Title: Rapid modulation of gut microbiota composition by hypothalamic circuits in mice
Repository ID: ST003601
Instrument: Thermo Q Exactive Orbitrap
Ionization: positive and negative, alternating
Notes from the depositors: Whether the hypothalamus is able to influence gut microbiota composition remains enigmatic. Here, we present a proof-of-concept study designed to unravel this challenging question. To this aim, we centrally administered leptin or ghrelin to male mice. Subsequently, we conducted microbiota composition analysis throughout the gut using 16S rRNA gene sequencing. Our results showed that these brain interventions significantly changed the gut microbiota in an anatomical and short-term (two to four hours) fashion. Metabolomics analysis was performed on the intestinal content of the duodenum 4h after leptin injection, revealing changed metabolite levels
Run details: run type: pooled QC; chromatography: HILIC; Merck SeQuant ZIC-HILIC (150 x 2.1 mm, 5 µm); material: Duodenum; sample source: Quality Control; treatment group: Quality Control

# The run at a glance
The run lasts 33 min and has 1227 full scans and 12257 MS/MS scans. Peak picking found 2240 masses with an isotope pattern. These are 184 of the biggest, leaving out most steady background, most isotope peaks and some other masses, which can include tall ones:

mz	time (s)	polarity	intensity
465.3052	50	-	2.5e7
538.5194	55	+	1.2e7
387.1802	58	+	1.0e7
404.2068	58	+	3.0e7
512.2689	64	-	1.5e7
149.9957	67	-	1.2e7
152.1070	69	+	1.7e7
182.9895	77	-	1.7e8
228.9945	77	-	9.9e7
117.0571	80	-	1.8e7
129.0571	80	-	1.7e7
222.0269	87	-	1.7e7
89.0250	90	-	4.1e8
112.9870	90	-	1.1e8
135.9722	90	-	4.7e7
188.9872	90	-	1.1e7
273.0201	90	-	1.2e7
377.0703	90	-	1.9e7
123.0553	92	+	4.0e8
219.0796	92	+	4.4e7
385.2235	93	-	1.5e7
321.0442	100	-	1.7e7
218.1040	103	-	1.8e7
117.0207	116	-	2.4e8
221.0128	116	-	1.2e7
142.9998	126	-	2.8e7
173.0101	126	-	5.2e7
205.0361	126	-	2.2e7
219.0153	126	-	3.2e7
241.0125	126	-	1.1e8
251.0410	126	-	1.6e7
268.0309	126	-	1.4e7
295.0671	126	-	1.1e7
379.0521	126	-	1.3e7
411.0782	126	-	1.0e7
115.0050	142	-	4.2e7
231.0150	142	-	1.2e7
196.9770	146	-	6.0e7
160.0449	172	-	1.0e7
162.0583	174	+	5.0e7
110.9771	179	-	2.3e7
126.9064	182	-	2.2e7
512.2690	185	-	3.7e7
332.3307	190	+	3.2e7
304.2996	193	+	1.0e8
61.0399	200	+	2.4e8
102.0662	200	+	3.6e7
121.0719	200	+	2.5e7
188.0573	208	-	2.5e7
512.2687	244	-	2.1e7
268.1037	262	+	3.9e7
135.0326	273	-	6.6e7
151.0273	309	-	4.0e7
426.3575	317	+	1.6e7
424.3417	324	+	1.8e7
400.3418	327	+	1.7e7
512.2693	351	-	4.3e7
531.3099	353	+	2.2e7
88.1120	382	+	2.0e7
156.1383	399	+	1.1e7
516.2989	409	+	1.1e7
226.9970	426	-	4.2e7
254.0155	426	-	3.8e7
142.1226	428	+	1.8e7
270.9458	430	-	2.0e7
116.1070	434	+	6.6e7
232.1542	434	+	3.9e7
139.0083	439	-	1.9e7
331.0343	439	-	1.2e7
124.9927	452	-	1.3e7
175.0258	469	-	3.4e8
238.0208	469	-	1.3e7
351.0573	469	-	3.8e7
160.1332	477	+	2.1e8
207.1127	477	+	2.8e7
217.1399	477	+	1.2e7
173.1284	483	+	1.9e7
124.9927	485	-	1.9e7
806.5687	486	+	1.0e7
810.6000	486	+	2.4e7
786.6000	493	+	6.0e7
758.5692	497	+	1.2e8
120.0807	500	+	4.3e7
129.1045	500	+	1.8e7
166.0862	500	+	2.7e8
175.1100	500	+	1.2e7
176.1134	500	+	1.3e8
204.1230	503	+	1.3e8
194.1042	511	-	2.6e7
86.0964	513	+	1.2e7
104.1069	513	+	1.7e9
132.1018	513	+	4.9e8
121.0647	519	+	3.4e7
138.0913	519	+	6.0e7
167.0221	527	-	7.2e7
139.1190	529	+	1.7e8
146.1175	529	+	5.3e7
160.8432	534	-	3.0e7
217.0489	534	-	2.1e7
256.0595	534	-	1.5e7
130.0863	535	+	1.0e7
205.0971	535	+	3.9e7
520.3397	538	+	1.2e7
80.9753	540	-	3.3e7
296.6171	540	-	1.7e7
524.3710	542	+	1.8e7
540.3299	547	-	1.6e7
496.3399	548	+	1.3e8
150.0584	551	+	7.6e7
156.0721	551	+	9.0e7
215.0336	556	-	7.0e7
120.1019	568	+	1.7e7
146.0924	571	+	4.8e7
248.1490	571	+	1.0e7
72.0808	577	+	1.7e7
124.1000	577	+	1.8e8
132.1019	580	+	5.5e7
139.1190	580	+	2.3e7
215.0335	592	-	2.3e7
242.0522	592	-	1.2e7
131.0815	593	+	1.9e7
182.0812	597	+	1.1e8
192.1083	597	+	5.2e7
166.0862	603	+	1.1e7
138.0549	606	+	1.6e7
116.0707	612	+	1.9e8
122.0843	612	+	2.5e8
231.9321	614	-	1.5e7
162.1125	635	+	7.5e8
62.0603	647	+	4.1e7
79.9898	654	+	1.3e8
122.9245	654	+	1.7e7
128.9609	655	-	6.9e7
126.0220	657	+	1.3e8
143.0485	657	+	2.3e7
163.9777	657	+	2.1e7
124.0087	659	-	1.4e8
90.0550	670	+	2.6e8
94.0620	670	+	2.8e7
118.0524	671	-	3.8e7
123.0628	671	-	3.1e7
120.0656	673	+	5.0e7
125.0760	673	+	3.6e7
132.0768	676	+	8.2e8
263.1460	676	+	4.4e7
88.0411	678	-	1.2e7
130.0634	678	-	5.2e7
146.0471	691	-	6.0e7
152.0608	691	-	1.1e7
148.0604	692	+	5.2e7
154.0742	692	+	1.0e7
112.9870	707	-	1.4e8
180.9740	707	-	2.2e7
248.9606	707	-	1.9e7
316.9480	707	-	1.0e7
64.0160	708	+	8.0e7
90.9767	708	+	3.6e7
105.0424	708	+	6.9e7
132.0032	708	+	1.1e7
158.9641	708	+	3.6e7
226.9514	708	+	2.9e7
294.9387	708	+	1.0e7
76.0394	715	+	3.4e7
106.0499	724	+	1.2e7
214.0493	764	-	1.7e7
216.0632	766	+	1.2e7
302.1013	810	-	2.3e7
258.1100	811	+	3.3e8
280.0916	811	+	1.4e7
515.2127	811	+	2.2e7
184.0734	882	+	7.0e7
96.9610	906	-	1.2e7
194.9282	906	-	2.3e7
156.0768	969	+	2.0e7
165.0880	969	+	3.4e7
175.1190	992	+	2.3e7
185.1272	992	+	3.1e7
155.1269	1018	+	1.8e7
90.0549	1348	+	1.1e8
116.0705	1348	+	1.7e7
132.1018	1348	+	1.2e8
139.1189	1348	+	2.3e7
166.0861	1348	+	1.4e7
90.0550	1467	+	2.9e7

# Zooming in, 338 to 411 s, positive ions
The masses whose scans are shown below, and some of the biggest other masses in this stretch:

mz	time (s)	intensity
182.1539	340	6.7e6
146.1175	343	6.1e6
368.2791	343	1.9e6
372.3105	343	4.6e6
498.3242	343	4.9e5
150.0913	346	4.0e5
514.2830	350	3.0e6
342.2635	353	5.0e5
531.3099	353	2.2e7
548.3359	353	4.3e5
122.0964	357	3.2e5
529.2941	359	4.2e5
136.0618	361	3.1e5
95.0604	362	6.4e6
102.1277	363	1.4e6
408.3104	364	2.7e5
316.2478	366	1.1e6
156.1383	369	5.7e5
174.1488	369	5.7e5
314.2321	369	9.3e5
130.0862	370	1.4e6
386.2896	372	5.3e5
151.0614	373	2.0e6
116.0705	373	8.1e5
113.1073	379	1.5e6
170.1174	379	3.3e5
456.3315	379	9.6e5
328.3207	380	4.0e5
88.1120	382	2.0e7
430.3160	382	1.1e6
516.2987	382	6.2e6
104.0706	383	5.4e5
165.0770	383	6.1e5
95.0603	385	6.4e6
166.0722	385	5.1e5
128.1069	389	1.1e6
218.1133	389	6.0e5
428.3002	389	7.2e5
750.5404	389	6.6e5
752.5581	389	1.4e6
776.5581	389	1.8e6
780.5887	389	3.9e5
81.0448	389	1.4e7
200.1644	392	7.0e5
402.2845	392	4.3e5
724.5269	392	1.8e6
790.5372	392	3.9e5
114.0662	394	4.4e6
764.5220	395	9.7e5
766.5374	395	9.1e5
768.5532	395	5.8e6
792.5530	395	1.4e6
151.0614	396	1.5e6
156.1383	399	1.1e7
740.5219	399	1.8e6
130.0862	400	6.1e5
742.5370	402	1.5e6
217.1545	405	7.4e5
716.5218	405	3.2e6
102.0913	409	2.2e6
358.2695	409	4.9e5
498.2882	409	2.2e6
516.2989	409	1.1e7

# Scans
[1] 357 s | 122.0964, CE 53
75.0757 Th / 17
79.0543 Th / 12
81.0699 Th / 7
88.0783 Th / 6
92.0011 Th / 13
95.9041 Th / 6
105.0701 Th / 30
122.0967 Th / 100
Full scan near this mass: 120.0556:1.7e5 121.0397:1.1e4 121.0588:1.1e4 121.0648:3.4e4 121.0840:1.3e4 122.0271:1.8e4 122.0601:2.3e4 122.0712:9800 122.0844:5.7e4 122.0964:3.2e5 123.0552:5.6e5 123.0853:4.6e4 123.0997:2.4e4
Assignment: The ion is C8H12N+.
Peak assignments: m/z 122.0967 C8H12N+ (precursor) | m/z 105.0701 C8H9+ loss of NH3 | m/z 81.0699 C6H9+ loss of C2H3N | m/z 79.0543 C6H7+ loss of C2H5N

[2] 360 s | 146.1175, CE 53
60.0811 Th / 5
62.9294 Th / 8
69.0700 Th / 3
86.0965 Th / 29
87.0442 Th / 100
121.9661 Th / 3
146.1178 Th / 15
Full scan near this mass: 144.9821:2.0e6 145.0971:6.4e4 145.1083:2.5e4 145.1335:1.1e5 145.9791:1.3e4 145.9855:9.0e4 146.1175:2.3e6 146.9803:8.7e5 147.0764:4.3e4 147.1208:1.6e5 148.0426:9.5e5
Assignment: The ion is C7H16NO2+. Class: Carboxylic acids and derivatives.
Peak assignments: m/z 146.1178 C7H16NO2+ (precursor) | m/z 87.0442 C4H7O2+ loss of C3H9N | m/z 86.0965 C5H12N+ loss of C2H4O2 | m/z 60.0811 C3H10N+ loss of C4H6O2

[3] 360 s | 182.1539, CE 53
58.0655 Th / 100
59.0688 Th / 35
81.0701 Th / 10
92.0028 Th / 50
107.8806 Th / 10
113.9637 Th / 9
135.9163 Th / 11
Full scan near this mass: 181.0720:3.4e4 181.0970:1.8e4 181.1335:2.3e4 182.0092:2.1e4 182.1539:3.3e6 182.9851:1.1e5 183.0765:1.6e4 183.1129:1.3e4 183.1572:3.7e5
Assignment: The ion is C11H20NO+.
Peak assignments: m/z 81.0701 C6H9+ loss of C5H11NO | m/z 58.0655 C3H8N+ loss of C8H12O

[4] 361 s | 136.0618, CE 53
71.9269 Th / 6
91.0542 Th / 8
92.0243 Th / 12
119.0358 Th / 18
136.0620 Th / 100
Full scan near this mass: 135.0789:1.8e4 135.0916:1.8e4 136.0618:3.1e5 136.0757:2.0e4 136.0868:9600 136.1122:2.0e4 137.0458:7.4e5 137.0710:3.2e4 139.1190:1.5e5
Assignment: The ion is C5H6N5+. Class: Imidazopyrimidines.
Peak assignments: m/z 136.0620 C5H6N5+ (precursor) | m/z 119.0358 C5H3N4+ loss of NH3 | m/z 92.0243 C4H2N3+ loss of CH4N2

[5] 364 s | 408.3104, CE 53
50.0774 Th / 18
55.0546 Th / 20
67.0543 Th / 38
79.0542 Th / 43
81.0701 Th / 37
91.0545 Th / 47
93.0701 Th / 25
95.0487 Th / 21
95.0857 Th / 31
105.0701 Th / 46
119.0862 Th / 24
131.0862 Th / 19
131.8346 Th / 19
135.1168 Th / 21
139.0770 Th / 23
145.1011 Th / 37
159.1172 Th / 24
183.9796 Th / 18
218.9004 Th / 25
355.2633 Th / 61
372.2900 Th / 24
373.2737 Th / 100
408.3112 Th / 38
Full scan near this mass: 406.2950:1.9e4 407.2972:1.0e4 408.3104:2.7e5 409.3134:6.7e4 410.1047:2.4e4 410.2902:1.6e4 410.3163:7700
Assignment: The ion is C24H42NO4+.
Peak assignments: m/z 408.3112 C24H42NO4+ (precursor) | m/z 373.2737 C24H37O3+ loss of H2O + NH3 | m/z 372.2900 C24H38NO2+ loss of 2 H2O | m/z 355.2633 C24H35O2+ loss of 2 H2O + NH3 | m/z 159.1172 C12H15+ | m/z 145.1011 C11H13+ | m/z 135.1168 C10H15+ | m/z 131.0862 C10H11+ | m/z 119.0862 C9H11+ | m/z 105.0701 C8H9+ | m/z 95.0857 C7H11+ | m/z 95.0487 C6H7O+ | m/z 93.0701 C7H9+ | m/z 91.0545 C7H7+ | m/z 81.0701 C6H9+ | m/z 79.0542 C6H7+ | m/z 67.0543 C5H7+ | m/z 55.0546 C4H7+

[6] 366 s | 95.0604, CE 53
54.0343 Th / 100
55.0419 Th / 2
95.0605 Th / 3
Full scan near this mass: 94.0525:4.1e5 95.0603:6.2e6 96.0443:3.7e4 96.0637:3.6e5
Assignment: The ion is C5H7N2+.
Peak assignments: m/z 95.0605 C5H7N2+ (precursor) | m/z 54.0343 C3H4N+ loss of C2H3N

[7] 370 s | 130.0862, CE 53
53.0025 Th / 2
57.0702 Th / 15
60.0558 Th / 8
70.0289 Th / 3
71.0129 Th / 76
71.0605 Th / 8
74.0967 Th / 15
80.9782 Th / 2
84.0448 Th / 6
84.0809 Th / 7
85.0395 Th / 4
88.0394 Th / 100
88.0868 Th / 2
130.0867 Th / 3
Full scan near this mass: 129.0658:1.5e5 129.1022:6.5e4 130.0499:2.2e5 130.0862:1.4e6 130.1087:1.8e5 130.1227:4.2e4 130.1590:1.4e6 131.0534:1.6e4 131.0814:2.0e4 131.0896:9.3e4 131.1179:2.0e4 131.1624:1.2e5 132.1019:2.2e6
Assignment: C6H12NO2+; most likely C6H11NO2 as [M+H]+. No structure assigned.
Ranked candidates for C6H11NO2 [M+H]+: CC(C)NC(=O)C=CO (in silico) (9%) | 3-propoxyprop-2-enamide, CCCOC=CC(N)=O (3%) | 3-hydroxy-N-propylprop-2-enamide, CCCNC(=O)C=CO (3%) | none of these (85%)
Peak assignments: m/z 130.0867 C6H12NO2+ (precursor) | m/z 88.0394 C3H6NO2+ loss of C3H6 | m/z 84.0809 C5H10N+ loss of CH2O2 | m/z 84.0448 C4H6NO+ loss of C2H6O | m/z 74.0967 C4H12N+ loss of C2O2 | m/z 71.0129 C3H3O2+ loss of C3H9N | m/z 57.0702 C4H9+ loss of C2H3NO2

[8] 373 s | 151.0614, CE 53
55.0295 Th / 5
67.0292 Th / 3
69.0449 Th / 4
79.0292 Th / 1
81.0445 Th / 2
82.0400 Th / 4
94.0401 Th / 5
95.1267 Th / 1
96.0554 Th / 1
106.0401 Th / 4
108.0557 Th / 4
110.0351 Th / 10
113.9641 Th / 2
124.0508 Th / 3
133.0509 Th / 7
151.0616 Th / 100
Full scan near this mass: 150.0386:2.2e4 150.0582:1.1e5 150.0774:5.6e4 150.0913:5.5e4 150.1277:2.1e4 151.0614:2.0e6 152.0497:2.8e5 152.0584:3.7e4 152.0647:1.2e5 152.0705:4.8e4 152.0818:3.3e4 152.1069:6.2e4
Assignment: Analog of Hypoxanthine (O=c1[nH]cnc2[nH]cnc12); mass difference +14.0157, +CH2. (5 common, 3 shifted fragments) Likely C6H6N4O, observed as [M+H]+. The formula is firmer than the structure.
Peak assignments: m/z 151.0616 C6H7N4O+ (precursor) | m/z 133.0509 C6H5N4+ loss of H2O | m/z 124.0508 C5H6N3O+ loss of HCN | m/z 110.0351 C4H4N3O+ loss of C2H3N | m/z 108.0557 C5H6N3+ loss of HNCO | m/z 106.0401 C5H4N3+ loss of CH3NO | m/z 96.0554 C4H6N3+ loss of C2HNO | m/z 94.0401 C4H4N3+ loss of C2H3NO | m/z 82.0400 C3H4N3+ loss of C3H3NO | m/z 81.0445 C4H5N2+ loss of C2H2N2O | m/z 79.0292 C4H3N2+ loss of C2H4N2O | m/z 69.0449 C3H5N2+ loss of C3H2N2O | m/z 67.0292 C3H3N2+ loss of C3H4N2O | m/z 55.0295 C2H3N2+ loss of C4H4N2O

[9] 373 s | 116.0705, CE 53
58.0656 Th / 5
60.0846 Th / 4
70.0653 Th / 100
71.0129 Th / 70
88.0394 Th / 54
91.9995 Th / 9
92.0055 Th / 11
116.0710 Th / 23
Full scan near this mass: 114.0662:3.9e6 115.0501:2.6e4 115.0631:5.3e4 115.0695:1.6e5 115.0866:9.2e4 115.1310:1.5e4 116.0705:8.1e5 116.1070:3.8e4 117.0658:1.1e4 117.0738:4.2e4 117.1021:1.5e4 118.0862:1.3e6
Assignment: C5H10NO2+; most likely C5H9NO2 as [M+H]+. No structure assigned. Class: Carboxylic acids and derivatives.
Ranked candidates for C5H9NO2 [M+H]+: Proline, O=C(O)C1CCCN1 (41%) | none of these (59%)
Peak assignments: m/z 116.0710 C5H10NO2+ (precursor) | m/z 88.0394 C3H6NO2+ loss of C2H4 | m/z 71.0129 C3H3O2+ loss of C2H7N | m/z 70.0653 C4H8N+ loss of CH2O2 | m/z 58.0656 C3H8N+ loss of C2H2O2

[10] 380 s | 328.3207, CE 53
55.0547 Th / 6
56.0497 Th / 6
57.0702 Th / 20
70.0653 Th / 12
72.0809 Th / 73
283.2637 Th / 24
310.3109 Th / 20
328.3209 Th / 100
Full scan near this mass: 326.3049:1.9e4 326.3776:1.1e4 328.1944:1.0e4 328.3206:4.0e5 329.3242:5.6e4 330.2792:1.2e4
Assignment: C20H42NO2+; most likely C20H41NO2 as [M+H]+. No structure assigned. Class: Fatty Acyls.
Ranked candidates for C20H41NO2 [M+H]+: 2-(dimethylamino)ethyl hexadecanoate, CCCCCCCCCCCCCCCC(=O)OCCN(C)C (16%) | 1-(dimethylamino)ethyl hexadecanoate, CCCCCCCCCCCCCCCC(=O)OC(C)N(C)C (9%) | none of these (75%)
Peak assignments: m/z 328.3209 C20H42NO2+ (precursor) | m/z 310.3109 C20H40NO+ loss of H2O | m/z 283.2637 C18H35O2+ loss of C2H7N | m/z 72.0809 C4H10N+ | m/z 70.0653 C4H8N+ | m/z 57.0702 C4H9+ | m/z 56.0497 C3H6N+ | m/z 55.0547 C4H7+

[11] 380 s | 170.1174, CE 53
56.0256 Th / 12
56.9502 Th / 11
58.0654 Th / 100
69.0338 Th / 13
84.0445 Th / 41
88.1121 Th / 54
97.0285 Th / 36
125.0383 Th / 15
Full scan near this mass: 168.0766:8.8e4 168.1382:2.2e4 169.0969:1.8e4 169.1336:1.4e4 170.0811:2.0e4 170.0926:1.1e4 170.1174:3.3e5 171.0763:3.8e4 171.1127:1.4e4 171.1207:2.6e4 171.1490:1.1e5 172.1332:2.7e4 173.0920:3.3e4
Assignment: The ion is C9H16NO2+.
Peak assignments: m/z 97.0285 C5H5O2+ loss of C4H11N | m/z 88.1121 C5H14N+ loss of C4H2O2 | m/z 84.0445 C4H6NO+ loss of C5H10O | m/z 69.0338 C4H5O+ loss of C5H11NO | m/z 58.0654 C3H8N+ loss of C6H8O2

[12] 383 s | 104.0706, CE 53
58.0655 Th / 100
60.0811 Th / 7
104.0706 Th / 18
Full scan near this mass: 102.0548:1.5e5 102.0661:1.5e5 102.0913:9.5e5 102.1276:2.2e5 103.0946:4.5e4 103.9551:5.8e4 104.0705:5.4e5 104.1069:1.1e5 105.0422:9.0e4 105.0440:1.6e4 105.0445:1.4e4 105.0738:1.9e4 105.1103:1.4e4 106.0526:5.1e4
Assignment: The ion is C4H10NO2+. Class: Carboxylic acids and derivatives.
Ranked candidates for C4H9NO2 [M+H]+: Dimethylglycine, CN(C)CC(=O)O (7%) | N-Ethylglycine, CCNCC(=O)O (6%) | 2-aminobutyric acid, CCC(N)C(=O)O (5%) | 3-amino-1-hydroxybutan-2-one, CC(N)C(=O)CO (4%) | 2-(dimethylamino)-2-hydroxyacetaldehyde, CN(C)C(O)C=O (3%) | none of these (75%)
Peak assignments: m/z 104.0706 C4H10NO2+ (precursor) | m/z 60.0811 C3H10N+ loss of CO2 | m/z 58.0655 C3H8N+ loss of CH2O2

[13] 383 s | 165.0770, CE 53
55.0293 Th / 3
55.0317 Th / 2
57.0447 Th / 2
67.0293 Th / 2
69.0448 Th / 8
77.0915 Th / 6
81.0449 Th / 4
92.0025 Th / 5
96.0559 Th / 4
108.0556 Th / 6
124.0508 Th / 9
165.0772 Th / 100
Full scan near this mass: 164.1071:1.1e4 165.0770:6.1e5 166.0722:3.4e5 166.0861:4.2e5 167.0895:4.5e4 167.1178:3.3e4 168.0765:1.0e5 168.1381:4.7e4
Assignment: The ion is C7H9N4O+.
Peak assignments: m/z 165.0772 C7H9N4O+ (precursor) | m/z 124.0508 C5H6N3O+ loss of C2H3N | m/z 108.0556 C5H6N3+ loss of C2H3NO | m/z 96.0559 C4H6N3+ loss of C3H3NO | m/z 81.0449 C4H5N2+ loss of C3H4N2O | m/z 69.0448 C3H5N2+ loss of C4H4N2O | m/z 67.0293 C3H3N2+ loss of C4H6N2O | m/z 57.0447 C2H5N2+ loss of C5H4N2O | m/z 55.0293 C2H3N2+ loss of C5H6N2O

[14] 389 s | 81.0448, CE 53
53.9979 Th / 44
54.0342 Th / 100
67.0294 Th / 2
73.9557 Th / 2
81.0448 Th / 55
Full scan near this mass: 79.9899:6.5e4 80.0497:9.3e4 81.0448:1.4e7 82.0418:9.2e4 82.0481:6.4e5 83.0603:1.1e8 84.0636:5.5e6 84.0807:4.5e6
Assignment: C4H5N2+; most likely C4H4N2 as [M+H]+. No structure assigned.
Peak assignments: m/z 81.0448 C4H5N2+ (precursor) | m/z 54.0342 C3H4N+ loss of HCN

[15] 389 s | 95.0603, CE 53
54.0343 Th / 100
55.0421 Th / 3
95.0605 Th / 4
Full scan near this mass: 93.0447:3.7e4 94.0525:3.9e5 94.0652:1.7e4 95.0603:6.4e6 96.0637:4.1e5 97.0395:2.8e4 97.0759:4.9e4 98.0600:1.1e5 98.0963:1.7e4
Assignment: The ion is C5H7N2+.
Peak assignments: m/z 95.0605 C5H7N2+ (precursor) | m/z 54.0343 C3H4N+ loss of C2H3N

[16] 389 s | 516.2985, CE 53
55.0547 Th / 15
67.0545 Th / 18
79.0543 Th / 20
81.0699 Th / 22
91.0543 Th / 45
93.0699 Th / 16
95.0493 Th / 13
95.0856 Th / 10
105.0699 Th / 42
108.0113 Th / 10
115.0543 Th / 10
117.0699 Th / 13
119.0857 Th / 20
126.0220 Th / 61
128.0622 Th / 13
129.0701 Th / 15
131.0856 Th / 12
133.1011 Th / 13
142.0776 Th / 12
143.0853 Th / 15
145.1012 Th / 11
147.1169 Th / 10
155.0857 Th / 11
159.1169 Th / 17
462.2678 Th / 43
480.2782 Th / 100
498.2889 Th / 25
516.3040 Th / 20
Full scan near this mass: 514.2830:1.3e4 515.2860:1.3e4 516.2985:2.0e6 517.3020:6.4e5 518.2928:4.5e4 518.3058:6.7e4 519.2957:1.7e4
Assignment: The ion is C26H46NO7S+. Class: Steroids and steroid derivatives.
Peak assignments: m/z 516.3040 C26H46NO7S+ (precursor) | m/z 498.2889 C26H44NO6S+ loss of H2O | m/z 480.2782 C26H42NO5S+ loss of 2 H2O | m/z 462.2678 C26H40NO4S+ loss of 3 H2O | m/z 159.1169 C12H15+ | m/z 155.0857 C12H11+ | m/z 147.1169 C11H15+ | m/z 145.1012 C11H13+ | m/z 143.0853 C11H11+ | m/z 142.0776 C11H10+• | m/z 133.1011 C10H13+ | m/z 131.0856 C10H11+ | m/z 129.0701 C10H9+ | m/z 128.0622 C10H8+• | m/z 126.0220 C2H8NO3S+ | m/z 119.0857 C9H11+ | m/z 117.0699 C9H9+ | m/z 115.0543 C9H7+ | m/z 108.0113 C2H6NO2S+ | m/z 105.0699 C8H9+ | m/z 95.0856 C7H11+ | m/z 95.0493 C6H7O+ | m/z 93.0699 C7H9+ | m/z 91.0543 C7H7+ | m/z 81.0699 C6H9+ | m/z 79.0543 C6H7+ | m/z 67.0545 C5H7+ | m/z 55.0547 C4H7+

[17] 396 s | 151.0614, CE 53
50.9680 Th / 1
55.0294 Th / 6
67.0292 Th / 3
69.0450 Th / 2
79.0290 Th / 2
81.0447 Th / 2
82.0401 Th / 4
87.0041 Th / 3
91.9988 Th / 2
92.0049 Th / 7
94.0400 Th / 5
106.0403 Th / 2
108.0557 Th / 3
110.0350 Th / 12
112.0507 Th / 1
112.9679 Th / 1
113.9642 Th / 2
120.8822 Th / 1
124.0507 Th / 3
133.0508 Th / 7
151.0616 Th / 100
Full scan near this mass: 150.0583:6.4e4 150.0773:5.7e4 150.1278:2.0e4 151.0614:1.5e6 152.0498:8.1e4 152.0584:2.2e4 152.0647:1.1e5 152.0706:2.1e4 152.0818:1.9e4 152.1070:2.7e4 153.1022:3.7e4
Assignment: The ion is C6H7N4O+. Class: Imidazopyrimidines.
Peak assignments: m/z 151.0616 C6H7N4O+ (precursor) | m/z 133.0508 C6H5N4+ loss of H2O | m/z 124.0507 C5H6N3O+ loss of HCN | m/z 112.0507 C4H6N3O+ loss of C2HN | m/z 110.0350 C4H4N3O+ loss of C2H3N | m/z 108.0557 C5H6N3+ loss of HNCO | m/z 106.0403 C5H4N3+ loss of CH3NO | m/z 94.0400 C4H4N3+ loss of C2H3NO | m/z 82.0401 C3H4N3+ loss of C3H3NO | m/z 81.0447 C4H5N2+ loss of C2H2N2O | m/z 79.0290 C4H3N2+ loss of C2H4N2O | m/z 69.0450 C3H5N2+ loss of C3H2N2O | m/z 67.0292 C3H3N2+ loss of C3H4N2O | m/z 55.0294 C2H3N2+ loss of C4H4N2O

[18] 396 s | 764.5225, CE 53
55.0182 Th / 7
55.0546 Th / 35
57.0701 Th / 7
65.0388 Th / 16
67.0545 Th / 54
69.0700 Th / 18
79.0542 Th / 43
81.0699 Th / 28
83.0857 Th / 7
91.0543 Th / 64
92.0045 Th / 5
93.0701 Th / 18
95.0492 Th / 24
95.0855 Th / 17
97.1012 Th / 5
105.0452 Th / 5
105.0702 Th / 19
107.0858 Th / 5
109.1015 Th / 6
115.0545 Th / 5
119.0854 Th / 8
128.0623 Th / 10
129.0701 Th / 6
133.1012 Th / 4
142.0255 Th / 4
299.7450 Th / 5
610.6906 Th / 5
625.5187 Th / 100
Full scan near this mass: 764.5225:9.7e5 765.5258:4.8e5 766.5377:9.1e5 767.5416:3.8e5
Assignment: Best ion formula, uncertain: C43H75NO8P+.
Peak assignments: m/z 625.5187 C41H69O4+ loss of C2H6NO4P | m/z 133.1012 C10H13+ | m/z 129.0701 C10H9+ | m/z 119.0854 C9H11+ | m/z 115.0545 C9H7+ | m/z 109.1015 C8H13+ | m/z 107.0858 C8H11+ | m/z 105.0702 C8H9+ | m/z 97.1012 C7H13+ | m/z 95.0855 C7H11+ | m/z 95.0492 C6H7O+ | m/z 93.0701 C7H9+ | m/z 91.0543 C7H7+ | m/z 83.0857 C6H11+ | m/z 81.0699 C6H9+ | m/z 79.0542 C6H7+ | m/z 69.0700 C5H9+ | m/z 67.0545 C5H7+ | m/z 65.0388 C5H5+ | m/z 57.0701 C4H9+ | m/z 55.0546 C4H7+ | m/z 55.0182 C3H3O+

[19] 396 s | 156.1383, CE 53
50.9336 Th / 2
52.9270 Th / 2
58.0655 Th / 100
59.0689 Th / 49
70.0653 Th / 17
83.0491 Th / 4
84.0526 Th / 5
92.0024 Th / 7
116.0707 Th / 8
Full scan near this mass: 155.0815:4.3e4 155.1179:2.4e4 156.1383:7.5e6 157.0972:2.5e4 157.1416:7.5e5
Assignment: [M+H]+ of C9H17NO, probably Triacetonamine, CC1(C)CC(=O)CC(C)(C)N1. Class: Piperidines.
Ranked candidates for C9H17NO [M+H]+: Triacetonamine, CC1(C)CC(=O)CC(C)(C)N1 (86%) | none of these (14%)
Peak assignments: m/z 70.0653 C4H8N+ loss of C5H10O | m/z 58.0655 C3H8N+ loss of C6H10O

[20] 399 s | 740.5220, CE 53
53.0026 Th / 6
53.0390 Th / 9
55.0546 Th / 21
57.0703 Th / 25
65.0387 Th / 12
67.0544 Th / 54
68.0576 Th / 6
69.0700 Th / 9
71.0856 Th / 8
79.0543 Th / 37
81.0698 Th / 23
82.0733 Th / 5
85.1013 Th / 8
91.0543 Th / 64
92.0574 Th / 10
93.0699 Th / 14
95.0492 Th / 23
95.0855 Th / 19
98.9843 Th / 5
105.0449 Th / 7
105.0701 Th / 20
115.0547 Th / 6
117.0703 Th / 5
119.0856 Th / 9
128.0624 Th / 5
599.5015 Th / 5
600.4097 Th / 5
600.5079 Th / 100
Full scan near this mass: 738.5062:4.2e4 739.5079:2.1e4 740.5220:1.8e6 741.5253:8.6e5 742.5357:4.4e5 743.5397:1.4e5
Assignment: The ion is C41H75NO8P+. Class: Glycerophospholipids.
Peak assignments: m/z 119.0856 C9H11+ | m/z 117.0703 C9H9+ | m/z 115.0547 C9H7+ | m/z 105.0701 C8H9+ | m/z 98.9843 H4O4P+ | m/z 95.0855 C7H11+ | m/z 95.0492 C6H7O+ | m/z 93.0699 C7H9+ | m/z 91.0543 C7H7+ | m/z 85.1013 C6H13+ | m/z 81.0698 C6H9+ | m/z 79.0543 C6H7+ | m/z 71.0856 C5H11+ | m/z 69.0700 C5H9+ | m/z 67.0544 C5H7+ | m/z 65.0387 C5H5+ | m/z 57.0703 C4H9+ | m/z 55.0546 C4H7+ | m/z 53.0390 C4H5+ | m/z 53.0026 C3HO+

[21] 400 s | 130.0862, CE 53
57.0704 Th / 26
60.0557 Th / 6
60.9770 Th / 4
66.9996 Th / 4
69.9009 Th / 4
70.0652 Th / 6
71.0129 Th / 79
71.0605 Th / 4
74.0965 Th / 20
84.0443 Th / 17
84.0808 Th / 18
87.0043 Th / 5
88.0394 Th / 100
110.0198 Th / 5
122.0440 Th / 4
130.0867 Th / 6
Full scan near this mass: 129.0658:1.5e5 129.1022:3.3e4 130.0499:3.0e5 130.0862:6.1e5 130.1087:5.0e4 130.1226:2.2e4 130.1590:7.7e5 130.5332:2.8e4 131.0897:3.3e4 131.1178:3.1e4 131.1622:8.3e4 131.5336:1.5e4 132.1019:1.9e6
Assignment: C6H12NO2+; most likely C6H11NO2 as [M+H]+. No structure assigned.
Ranked candidates for C6H11NO2 [M+H]+: CC(C)NC(=O)C=CO (in silico) (9%) | 3-propoxyprop-2-enamide, CCCOC=CC(N)=O (3%) | 3-hydroxy-N-propylprop-2-enamide, CCCNC(=O)C=CO (3%) | none of these (85%)
Peak assignments: m/z 130.0867 C6H12NO2+ (precursor) | m/z 88.0394 C3H6NO2+ loss of C3H6 | m/z 84.0808 C5H10N+ loss of CH2O2 | m/z 84.0443 C4H6NO+ loss of C2H6O | m/z 74.0965 C4H12N+ loss of C2O2 | m/z 71.0129 C3H3O2+ loss of C3H9N | m/z 70.0652 C4H8N+ loss of C2H4O2 | m/z 57.0704 C4H9+ loss of C2H3NO2

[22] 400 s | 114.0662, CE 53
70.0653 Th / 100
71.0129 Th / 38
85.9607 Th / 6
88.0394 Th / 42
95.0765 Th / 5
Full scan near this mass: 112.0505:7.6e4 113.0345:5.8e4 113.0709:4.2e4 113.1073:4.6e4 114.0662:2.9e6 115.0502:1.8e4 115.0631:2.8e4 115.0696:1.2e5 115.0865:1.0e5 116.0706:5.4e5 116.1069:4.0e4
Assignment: C4H8N3O+; most likely C4H7N3O as [M+H]+. No structure assigned.

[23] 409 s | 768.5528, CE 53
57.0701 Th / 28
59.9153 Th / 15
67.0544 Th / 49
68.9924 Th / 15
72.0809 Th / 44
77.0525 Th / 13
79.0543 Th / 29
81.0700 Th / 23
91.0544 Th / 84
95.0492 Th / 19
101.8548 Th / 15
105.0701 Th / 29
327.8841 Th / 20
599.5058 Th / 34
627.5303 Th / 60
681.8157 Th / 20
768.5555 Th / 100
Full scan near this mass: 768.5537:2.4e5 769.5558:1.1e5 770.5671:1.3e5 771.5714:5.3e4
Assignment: Best ion formula, uncertain: C43H79NO8P+.
Peak assignments: m/z 768.5555 C43H79NO8P+ (precursor) | m/z 599.5058 C39H67O4+ loss of C4H12NO4P | m/z 105.0701 C8H9+ | m/z 95.0492 C6H7O+ | m/z 91.0544 C7H7+ | m/z 81.0700 C6H9+ | m/z 79.0543 C6H7+ | m/z 72.0809 C4H10N+ | m/z 67.0544 C5H7+ | m/z 57.0701 C4H9+

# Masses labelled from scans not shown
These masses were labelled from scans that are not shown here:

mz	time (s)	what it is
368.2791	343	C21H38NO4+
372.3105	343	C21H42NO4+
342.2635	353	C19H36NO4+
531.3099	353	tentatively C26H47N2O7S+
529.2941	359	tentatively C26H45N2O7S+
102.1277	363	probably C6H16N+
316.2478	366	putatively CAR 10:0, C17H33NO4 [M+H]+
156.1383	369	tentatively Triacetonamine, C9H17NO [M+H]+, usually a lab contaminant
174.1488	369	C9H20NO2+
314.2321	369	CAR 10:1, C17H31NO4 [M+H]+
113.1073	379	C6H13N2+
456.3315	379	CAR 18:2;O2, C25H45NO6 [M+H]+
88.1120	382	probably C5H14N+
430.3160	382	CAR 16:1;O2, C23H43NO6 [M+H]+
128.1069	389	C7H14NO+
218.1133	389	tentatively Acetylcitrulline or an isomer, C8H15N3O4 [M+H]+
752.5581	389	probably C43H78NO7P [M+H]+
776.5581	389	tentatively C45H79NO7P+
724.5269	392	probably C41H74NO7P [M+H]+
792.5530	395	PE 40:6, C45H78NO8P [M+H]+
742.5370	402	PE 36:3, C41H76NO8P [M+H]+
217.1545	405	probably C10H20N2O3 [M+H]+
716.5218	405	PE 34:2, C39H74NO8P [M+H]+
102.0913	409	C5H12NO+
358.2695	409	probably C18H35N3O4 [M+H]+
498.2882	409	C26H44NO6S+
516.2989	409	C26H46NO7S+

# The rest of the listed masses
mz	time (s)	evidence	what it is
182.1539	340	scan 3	C11H20NO+
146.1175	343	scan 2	C7H16NO2+
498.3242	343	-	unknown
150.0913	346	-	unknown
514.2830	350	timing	probably [M+H-NH3]+ of the molecule that gives 531.3099 (tentatively C26H46N2O7S)
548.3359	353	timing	probably [M+NH4]+ of the molecule that gives 531.3099 (tentatively C26H46N2O7S)
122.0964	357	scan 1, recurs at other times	C8H12N+ (perhaps background, or a peak's tail)
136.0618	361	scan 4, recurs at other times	C5H6N5+ (perhaps background, or a peak's tail)
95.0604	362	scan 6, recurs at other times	C5H7N2+ (perhaps background, or a peak's tail)
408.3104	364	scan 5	C24H42NO4+
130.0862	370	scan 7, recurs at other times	probably C6H11NO2 [M+H]+ (perhaps background, or a peak's tail)
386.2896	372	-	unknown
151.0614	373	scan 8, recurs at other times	probably C6H6N4O [M+H]+ (perhaps background, or a peak's tail)
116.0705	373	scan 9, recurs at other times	probably C5H9NO2 [M+H]+ (perhaps background, or a peak's tail)
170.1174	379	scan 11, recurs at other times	C9H16NO2+ (perhaps background, or a peak's tail)
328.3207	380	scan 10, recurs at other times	probably C20H41NO2 [M+H]+ (perhaps background, or a peak's tail)
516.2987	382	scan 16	C26H46NO7S+
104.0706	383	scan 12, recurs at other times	C4H10NO2+ (perhaps background, or a peak's tail)
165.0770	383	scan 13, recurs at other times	C7H9N4O+ (perhaps background, or a peak's tail)
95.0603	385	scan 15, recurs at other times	C5H7N2+ (perhaps background, or a peak's tail)
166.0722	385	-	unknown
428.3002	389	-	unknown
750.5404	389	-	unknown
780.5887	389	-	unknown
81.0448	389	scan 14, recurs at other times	probably C4H4N2 [M+H]+ (perhaps background, or a peak's tail)
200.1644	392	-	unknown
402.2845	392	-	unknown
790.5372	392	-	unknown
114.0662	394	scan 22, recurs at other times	probably C4H7N3O [M+H]+ (perhaps background, or a peak's tail)
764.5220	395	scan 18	tentatively C43H75NO8P+
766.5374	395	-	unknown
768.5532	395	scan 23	tentatively C43H79NO8P+
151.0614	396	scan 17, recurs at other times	C6H7N4O+ (perhaps background, or a peak's tail)
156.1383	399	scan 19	likely Triacetonamine, C9H17NO [M+H]+, usually a lab contaminant
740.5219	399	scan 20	C41H75NO8P+
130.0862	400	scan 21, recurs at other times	probably C6H11NO2 [M+H]+ (perhaps background, or a peak's tail)

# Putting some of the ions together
- At 353 s, 3 masses probably come from one molecule, C26H46N2O7S: 531.3099 [M+H]+, 548.3359 [M+NH4]+ and 514.2830 [M+H-NH3]+.